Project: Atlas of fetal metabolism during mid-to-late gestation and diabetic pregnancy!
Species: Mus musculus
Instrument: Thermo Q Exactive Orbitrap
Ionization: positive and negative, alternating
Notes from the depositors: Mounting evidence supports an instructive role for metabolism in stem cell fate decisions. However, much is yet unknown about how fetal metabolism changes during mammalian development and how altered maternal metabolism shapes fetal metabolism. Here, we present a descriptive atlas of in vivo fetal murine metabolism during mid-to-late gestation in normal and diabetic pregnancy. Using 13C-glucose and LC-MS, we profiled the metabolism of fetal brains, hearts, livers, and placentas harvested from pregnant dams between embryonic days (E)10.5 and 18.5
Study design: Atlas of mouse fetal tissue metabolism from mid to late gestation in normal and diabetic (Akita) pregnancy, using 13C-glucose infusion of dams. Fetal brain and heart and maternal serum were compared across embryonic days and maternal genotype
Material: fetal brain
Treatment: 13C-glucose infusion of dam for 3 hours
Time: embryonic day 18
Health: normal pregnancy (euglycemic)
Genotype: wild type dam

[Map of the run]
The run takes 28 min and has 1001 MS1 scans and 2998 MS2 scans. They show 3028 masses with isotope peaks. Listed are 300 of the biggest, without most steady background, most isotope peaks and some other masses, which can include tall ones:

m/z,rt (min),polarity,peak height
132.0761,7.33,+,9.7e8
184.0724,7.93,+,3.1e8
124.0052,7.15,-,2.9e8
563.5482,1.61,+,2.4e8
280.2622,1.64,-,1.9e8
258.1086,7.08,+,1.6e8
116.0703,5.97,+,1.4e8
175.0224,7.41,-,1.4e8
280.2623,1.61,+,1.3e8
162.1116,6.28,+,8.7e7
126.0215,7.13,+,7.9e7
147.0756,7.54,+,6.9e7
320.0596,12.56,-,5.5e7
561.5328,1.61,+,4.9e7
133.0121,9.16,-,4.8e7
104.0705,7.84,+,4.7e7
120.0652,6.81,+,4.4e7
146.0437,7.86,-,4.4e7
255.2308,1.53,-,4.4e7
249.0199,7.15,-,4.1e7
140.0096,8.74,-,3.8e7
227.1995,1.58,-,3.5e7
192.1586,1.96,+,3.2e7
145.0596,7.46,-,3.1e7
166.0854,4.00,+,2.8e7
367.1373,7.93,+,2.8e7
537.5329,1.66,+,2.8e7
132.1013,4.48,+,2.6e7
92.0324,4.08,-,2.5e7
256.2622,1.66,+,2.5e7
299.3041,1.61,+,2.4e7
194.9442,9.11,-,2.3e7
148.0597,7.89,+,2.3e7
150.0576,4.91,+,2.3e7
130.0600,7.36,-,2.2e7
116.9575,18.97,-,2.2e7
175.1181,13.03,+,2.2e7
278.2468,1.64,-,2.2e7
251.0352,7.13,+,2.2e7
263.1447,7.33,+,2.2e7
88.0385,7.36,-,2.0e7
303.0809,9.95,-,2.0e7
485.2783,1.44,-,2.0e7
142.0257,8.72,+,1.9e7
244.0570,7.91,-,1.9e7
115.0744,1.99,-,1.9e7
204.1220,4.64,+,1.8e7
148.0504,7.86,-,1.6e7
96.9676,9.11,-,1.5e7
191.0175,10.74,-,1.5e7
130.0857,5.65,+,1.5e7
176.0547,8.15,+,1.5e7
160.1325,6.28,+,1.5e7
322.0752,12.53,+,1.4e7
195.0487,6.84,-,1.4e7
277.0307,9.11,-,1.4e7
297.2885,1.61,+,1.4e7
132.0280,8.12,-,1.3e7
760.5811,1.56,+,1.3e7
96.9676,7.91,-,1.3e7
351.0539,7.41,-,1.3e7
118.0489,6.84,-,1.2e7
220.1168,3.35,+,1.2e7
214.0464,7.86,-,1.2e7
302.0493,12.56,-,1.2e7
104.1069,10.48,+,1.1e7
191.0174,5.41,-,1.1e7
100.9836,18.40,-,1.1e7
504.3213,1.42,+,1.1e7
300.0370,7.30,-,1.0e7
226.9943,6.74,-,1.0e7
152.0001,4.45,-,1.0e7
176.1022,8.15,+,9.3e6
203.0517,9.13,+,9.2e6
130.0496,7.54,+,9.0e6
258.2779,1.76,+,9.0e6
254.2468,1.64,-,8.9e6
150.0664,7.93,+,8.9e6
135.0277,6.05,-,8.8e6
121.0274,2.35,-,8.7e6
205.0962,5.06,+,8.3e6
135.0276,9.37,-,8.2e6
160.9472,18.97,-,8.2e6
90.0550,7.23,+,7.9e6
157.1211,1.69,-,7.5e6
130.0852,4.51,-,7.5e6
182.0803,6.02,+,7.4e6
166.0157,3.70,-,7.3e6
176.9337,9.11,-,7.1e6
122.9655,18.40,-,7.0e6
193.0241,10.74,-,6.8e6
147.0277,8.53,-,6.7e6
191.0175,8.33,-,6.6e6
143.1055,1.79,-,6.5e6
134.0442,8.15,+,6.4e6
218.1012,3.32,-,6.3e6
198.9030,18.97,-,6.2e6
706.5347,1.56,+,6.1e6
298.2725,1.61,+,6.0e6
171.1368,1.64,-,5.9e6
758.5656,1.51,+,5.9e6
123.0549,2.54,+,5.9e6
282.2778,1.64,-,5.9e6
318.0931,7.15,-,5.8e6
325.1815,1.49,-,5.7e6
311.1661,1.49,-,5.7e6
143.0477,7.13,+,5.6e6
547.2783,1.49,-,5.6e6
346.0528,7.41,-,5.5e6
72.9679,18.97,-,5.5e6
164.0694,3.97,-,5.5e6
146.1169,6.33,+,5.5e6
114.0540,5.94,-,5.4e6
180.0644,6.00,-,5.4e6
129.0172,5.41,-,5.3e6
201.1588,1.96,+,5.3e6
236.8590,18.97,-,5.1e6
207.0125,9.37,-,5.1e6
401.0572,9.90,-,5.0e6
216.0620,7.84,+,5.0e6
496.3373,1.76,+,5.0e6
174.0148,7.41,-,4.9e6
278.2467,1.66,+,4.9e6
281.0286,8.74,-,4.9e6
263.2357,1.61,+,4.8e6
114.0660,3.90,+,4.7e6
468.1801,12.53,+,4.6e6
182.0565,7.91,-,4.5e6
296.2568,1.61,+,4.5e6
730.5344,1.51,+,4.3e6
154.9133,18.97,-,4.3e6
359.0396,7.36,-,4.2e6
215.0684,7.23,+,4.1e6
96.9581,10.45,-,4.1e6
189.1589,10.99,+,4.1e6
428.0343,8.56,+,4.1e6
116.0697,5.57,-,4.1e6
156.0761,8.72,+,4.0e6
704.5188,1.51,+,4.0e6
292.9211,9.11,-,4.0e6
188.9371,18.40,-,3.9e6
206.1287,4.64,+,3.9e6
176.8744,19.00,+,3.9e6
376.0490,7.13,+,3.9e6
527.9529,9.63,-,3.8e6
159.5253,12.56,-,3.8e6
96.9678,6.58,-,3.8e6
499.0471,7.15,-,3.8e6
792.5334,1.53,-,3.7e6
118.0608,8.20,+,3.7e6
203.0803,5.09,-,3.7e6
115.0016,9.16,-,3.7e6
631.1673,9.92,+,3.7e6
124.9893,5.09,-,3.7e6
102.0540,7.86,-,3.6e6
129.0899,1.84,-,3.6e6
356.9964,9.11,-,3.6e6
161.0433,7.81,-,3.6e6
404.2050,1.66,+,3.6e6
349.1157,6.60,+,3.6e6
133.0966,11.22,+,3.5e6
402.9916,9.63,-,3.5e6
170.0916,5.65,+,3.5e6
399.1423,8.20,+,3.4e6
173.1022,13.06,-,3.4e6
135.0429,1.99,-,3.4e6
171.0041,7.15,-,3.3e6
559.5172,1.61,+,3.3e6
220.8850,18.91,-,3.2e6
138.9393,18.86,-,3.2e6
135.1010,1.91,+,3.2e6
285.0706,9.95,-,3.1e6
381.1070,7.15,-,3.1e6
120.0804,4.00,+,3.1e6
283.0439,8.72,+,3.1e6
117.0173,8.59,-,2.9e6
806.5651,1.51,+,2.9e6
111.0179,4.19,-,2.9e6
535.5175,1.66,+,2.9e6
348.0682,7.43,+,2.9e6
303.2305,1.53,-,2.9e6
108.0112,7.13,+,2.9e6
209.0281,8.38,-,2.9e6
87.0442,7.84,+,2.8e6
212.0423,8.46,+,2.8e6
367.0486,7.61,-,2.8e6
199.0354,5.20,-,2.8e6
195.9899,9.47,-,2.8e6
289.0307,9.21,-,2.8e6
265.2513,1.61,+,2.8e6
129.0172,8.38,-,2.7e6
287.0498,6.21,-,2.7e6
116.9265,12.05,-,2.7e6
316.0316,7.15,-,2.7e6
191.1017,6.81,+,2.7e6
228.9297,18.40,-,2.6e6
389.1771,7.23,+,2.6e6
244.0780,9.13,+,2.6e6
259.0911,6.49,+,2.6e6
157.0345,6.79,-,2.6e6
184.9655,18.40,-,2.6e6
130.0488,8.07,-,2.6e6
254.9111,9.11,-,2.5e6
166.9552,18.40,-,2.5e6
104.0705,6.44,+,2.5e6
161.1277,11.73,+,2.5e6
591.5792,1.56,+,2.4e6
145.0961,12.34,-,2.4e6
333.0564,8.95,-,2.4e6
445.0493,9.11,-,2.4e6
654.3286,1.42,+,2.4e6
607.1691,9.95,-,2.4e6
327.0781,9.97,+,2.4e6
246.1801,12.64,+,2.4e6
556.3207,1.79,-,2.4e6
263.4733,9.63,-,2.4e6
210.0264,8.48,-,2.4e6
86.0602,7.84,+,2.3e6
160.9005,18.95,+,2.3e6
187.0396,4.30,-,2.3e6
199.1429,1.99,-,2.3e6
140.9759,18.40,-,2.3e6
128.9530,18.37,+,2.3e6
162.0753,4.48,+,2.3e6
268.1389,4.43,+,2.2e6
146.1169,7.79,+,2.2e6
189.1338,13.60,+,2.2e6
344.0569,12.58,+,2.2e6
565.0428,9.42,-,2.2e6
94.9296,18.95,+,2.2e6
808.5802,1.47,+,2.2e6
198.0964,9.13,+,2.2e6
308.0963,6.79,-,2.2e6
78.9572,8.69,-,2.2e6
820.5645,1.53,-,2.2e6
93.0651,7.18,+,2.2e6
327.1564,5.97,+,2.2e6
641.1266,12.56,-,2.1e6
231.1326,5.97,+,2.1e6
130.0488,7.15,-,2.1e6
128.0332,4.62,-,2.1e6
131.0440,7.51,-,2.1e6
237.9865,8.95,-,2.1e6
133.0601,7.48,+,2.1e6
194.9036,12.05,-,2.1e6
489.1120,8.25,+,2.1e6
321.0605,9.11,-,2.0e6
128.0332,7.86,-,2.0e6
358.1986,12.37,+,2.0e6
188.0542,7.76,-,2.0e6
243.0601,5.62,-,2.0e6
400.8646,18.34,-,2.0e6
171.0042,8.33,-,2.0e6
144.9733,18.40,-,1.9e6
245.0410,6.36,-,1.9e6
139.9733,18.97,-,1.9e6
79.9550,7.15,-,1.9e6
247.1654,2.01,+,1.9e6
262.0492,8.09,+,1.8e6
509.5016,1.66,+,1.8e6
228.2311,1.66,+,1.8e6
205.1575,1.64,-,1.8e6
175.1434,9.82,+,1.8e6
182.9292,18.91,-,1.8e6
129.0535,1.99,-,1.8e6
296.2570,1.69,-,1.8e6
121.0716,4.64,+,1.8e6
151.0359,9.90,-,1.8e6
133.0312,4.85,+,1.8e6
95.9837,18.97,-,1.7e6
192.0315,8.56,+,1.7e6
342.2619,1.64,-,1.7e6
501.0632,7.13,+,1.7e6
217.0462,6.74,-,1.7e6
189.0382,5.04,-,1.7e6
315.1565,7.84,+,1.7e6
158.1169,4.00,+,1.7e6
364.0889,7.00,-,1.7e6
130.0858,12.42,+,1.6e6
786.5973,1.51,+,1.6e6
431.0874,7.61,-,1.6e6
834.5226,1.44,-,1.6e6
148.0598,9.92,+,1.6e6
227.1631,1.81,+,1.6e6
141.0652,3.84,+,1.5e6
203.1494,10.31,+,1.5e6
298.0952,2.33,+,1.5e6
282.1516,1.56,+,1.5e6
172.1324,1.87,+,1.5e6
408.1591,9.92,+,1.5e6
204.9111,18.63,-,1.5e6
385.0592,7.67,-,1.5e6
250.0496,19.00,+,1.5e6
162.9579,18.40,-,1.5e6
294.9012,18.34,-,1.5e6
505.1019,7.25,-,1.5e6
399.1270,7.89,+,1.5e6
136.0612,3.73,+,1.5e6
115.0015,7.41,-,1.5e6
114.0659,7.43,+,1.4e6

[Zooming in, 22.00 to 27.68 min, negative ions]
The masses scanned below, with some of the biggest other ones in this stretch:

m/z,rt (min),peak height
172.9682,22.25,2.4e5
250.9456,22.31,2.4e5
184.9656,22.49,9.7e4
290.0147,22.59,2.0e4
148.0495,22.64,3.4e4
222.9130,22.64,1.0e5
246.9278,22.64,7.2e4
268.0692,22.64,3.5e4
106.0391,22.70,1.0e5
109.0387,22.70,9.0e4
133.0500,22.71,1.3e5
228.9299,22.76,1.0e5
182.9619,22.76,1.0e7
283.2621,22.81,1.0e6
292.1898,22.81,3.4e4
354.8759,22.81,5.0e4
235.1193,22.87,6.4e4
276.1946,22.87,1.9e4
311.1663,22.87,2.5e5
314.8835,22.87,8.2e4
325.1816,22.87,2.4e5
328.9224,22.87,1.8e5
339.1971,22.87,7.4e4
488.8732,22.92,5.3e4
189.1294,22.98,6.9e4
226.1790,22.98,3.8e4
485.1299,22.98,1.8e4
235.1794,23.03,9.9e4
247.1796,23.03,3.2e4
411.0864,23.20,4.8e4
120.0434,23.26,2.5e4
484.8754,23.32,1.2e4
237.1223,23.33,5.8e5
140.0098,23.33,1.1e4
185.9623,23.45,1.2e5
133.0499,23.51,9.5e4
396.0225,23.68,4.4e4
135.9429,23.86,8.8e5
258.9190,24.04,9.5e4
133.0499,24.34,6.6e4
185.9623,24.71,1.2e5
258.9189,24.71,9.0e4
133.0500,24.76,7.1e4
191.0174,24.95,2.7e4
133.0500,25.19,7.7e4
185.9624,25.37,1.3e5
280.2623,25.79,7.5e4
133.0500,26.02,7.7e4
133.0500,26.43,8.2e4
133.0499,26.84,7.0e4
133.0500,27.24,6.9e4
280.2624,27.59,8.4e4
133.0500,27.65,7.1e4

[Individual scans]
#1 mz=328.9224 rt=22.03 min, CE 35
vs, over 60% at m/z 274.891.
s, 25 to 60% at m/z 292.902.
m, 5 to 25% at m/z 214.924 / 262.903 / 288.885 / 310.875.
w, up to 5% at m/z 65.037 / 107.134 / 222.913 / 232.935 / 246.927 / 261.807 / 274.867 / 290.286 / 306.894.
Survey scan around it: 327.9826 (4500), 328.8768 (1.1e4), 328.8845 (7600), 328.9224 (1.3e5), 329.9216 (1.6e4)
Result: Likely inorganic or metal-containing ion.

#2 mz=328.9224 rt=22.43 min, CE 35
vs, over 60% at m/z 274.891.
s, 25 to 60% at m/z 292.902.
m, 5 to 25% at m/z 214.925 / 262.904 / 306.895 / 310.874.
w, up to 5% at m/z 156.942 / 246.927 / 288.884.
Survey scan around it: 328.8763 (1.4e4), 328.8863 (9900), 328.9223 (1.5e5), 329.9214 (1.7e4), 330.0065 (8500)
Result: Likely inorganic or metal-containing ion.

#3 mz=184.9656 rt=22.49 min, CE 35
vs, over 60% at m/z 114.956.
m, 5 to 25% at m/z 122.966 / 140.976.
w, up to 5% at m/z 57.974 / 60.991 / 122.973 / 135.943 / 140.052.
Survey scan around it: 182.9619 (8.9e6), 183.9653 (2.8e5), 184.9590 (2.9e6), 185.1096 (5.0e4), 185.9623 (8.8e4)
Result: Likely inorganic or metal-containing ion. The spectrum may be mixed.

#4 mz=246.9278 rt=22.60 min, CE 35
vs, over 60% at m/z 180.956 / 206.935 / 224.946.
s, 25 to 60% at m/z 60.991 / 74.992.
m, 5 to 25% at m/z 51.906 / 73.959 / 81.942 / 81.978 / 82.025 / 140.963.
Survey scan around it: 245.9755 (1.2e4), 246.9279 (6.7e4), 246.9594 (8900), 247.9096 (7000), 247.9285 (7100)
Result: Likely inorganic or metal-containing ion.

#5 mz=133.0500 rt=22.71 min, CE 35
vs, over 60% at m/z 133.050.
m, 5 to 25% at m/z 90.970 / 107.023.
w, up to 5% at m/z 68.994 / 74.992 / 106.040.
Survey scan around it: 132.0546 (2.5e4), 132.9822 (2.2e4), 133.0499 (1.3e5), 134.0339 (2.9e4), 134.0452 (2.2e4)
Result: Composition C5H9O4-; not identified further.

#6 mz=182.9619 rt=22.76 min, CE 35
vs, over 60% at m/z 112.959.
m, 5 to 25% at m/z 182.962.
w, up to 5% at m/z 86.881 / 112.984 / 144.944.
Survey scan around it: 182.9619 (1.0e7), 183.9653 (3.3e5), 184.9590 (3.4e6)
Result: Likely inorganic or metal-containing ion.

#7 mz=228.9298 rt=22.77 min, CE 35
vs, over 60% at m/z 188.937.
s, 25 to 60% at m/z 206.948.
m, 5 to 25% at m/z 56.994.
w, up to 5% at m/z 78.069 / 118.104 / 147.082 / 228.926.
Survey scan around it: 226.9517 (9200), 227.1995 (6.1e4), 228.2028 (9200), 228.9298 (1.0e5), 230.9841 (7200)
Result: Likely inorganic or metal-containing ion.

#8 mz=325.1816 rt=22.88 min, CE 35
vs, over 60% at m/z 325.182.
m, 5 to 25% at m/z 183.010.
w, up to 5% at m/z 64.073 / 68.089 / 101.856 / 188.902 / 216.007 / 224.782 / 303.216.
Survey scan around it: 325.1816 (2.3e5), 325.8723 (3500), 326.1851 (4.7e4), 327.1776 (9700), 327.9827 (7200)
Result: Composition C18H29O3S-; not identified further. This scan alone may not settle the call.

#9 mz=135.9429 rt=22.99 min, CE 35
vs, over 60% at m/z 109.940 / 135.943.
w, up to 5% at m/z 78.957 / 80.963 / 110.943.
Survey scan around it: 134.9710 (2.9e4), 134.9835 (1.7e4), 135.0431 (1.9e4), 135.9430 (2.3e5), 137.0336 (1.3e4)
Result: Likely inorganic or metal-containing ion. This scan alone may not settle the call.

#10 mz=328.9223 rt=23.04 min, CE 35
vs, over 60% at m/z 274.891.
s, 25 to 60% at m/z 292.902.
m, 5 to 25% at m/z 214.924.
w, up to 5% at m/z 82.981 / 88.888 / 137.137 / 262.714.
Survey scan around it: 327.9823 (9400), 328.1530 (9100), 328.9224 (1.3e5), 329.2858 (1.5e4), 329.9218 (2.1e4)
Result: Likely inorganic or metal-containing ion.

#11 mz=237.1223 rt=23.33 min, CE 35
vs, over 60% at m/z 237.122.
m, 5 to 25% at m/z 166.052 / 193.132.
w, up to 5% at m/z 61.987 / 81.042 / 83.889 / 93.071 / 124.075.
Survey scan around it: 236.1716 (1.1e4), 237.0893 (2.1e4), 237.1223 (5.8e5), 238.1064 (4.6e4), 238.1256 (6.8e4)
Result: Losses from the precursor: CO2 to 193.132. Low-mass fragments fit 93.071 C7H9-. Formula: undetermined. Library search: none.

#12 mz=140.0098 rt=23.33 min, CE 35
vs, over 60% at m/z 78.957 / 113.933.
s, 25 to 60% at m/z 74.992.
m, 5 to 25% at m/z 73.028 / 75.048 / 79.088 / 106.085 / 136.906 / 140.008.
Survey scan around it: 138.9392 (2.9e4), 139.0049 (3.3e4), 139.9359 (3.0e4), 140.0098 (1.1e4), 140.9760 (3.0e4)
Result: Likely inorganic or metal-containing ion. The spectrum may be mixed.

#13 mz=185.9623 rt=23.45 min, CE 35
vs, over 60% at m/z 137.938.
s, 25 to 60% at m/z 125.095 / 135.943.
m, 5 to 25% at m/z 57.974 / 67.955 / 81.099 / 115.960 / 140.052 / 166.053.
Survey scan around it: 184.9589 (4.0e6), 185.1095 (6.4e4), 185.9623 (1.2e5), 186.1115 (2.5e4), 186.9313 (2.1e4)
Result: Likely inorganic or metal-containing ion.

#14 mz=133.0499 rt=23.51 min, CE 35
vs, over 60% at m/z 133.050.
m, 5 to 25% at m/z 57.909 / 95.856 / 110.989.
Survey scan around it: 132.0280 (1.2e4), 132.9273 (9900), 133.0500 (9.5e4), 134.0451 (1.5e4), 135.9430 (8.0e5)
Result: Composition C5H9O4-; not identified further.

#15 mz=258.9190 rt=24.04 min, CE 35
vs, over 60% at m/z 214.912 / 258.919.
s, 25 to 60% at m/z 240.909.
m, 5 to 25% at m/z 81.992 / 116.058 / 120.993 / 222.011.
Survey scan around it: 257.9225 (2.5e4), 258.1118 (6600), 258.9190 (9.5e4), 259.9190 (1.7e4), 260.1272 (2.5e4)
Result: Likely inorganic or metal-containing ion. This scan alone may not settle the call.

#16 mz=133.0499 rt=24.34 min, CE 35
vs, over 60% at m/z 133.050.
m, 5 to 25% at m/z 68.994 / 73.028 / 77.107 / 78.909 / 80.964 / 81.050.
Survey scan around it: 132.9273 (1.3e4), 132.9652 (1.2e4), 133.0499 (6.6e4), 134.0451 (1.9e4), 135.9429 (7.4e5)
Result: Ion formula probably C5H9O4-.

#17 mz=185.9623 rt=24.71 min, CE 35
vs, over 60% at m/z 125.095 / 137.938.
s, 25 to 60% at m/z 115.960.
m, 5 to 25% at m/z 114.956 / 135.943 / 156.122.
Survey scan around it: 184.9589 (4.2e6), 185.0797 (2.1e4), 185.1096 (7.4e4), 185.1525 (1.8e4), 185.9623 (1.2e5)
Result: Likely inorganic or metal-containing ion.

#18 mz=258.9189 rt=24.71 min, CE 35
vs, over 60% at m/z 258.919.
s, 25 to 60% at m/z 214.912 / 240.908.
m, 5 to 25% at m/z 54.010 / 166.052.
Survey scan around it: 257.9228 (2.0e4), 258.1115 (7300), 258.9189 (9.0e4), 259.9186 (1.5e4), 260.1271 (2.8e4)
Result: Likely inorganic or metal-containing ion. This scan alone may not settle the call.

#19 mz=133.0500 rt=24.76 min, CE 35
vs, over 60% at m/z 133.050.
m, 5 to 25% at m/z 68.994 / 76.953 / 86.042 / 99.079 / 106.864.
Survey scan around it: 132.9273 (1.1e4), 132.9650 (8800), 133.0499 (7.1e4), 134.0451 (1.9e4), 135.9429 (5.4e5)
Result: Composition C5H9O4-; not identified further.

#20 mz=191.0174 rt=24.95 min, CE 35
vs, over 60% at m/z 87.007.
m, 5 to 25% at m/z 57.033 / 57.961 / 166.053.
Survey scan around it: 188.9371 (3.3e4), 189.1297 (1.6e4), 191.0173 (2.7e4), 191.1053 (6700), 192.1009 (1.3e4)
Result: Likely formula C6H8O7 ([M-H]-, ion C6H7O7-). Some main peaks are unassigned, so the spectrum may be mixed.

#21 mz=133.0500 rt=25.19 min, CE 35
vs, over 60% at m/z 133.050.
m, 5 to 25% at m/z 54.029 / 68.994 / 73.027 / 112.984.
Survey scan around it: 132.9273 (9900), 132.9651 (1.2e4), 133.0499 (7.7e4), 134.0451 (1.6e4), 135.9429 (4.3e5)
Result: Ion formula probably C5H9O4-.

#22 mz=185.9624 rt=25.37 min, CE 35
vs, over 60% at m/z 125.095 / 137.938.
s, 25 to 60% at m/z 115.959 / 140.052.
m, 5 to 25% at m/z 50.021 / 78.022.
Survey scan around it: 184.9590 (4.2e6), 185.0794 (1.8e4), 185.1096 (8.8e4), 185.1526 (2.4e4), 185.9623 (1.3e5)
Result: Likely inorganic or metal-containing ion. This scan alone may not settle the call.

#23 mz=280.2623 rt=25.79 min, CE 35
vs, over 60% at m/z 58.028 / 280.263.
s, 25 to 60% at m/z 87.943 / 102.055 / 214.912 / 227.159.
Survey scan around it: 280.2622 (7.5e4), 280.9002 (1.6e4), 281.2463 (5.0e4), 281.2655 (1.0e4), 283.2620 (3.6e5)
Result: Ion formula probably C18H34NO-. This scan alone may not settle the call. Some main peaks are unassigned, so the spectrum may be mixed.

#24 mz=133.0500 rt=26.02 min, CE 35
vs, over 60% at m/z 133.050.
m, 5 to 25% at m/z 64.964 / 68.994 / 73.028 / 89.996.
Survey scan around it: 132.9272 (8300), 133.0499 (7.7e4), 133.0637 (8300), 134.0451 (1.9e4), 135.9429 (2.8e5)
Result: Ion formula probably C5H9O4-.

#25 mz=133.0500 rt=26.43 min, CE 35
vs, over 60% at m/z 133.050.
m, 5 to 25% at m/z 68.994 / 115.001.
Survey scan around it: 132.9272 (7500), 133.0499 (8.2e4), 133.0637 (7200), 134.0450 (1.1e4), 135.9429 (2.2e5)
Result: Ion formula probably C5H9O4-. This scan alone may not settle the call.

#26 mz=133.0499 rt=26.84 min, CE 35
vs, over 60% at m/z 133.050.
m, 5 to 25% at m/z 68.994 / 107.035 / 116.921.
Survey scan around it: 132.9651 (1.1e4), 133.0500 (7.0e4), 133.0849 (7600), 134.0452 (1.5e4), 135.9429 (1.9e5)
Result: Composition C5H9O4-; not identified further.

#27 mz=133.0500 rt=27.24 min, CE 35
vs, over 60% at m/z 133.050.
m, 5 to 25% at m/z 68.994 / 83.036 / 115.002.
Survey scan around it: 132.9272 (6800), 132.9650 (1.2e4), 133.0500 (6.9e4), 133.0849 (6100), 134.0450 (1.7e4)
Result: Composition C5H9O4-; not identified further.

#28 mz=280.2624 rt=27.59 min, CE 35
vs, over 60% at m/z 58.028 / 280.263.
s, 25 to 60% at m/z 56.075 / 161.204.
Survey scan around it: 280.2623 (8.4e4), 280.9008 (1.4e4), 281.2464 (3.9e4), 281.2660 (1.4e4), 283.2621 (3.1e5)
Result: Ion formula probably C18H34NO-. This scan alone may not settle the call. Some main peaks are unassigned, so the spectrum may be mixed.

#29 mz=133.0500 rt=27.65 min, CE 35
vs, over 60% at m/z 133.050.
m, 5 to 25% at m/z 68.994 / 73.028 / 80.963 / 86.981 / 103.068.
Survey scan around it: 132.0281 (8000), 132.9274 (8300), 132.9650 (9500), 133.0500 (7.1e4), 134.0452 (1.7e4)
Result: Ion formula probably C5H9O4-.

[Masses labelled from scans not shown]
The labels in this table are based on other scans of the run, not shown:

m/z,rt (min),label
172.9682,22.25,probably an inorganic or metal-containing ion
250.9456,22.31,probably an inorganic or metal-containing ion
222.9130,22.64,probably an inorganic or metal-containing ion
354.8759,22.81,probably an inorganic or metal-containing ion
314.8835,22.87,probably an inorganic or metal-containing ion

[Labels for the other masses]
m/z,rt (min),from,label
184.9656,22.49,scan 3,probably an inorganic or metal-containing ion
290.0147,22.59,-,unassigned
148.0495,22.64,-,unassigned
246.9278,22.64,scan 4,probably an inorganic or metal-containing ion
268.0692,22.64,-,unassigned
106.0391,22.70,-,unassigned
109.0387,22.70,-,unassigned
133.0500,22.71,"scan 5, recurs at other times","probably C5H9O4- (perhaps background, or a peak's tail)"
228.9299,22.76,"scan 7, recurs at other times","probably an inorganic or metal-containing ion (perhaps background, or a peak's tail)"
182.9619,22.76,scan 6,probably an inorganic or metal-containing ion
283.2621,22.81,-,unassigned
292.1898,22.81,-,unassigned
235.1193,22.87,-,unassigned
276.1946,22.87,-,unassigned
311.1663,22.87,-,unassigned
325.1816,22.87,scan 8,probably C18H29O3S-
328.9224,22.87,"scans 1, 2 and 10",probably an inorganic or metal-containing ion
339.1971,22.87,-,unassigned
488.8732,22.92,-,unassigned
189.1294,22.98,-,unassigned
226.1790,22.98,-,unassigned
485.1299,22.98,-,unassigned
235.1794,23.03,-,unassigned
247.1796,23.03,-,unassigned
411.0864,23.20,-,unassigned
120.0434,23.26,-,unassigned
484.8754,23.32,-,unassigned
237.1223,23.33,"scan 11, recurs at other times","unassigned (perhaps background, or a peak's tail)"
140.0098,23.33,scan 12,probably an inorganic or metal-containing ion
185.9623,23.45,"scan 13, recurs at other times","probably an inorganic or metal-containing ion (perhaps background, or a peak's tail)"
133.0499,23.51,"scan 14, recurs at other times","probably C5H9O4- (perhaps background, or a peak's tail)"
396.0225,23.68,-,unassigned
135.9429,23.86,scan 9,probably an inorganic or metal-containing ion
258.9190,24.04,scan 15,probably an inorganic or metal-containing ion
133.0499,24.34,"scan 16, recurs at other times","tentatively C5H9O4- (perhaps background, or a peak's tail)"
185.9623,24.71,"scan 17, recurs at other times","probably an inorganic or metal-containing ion (perhaps background, or a peak's tail)"
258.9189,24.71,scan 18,probably an inorganic or metal-containing ion
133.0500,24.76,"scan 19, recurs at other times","probably C5H9O4- (perhaps background, or a peak's tail)"
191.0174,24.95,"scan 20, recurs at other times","probably C6H8O7 [M-H]- (the spectrum may be mixed) (perhaps background, or a peak's tail)"
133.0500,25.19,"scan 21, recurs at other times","tentatively C5H9O4- (perhaps background, or a peak's tail)"
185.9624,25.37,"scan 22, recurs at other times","probably an inorganic or metal-containing ion (perhaps background, or a peak's tail)"
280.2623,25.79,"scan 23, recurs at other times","tentatively C18H34NO- (the spectrum may be mixed) (perhaps background, or a peak's tail)"
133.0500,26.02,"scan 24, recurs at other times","tentatively C5H9O4- (perhaps background, or a peak's tail)"
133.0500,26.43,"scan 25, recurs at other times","tentatively C5H9O4- (perhaps background, or a peak's tail)"
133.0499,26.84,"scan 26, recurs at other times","probably C5H9O4- (perhaps background, or a peak's tail)"
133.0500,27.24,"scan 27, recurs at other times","probably C5H9O4- (perhaps background, or a peak's tail)"
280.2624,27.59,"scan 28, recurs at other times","tentatively C18H34NO- (the spectrum may be mixed) (perhaps background, or a peak's tail)"
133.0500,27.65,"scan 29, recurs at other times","tentatively C5H9O4- (perhaps background, or a peak's tail)"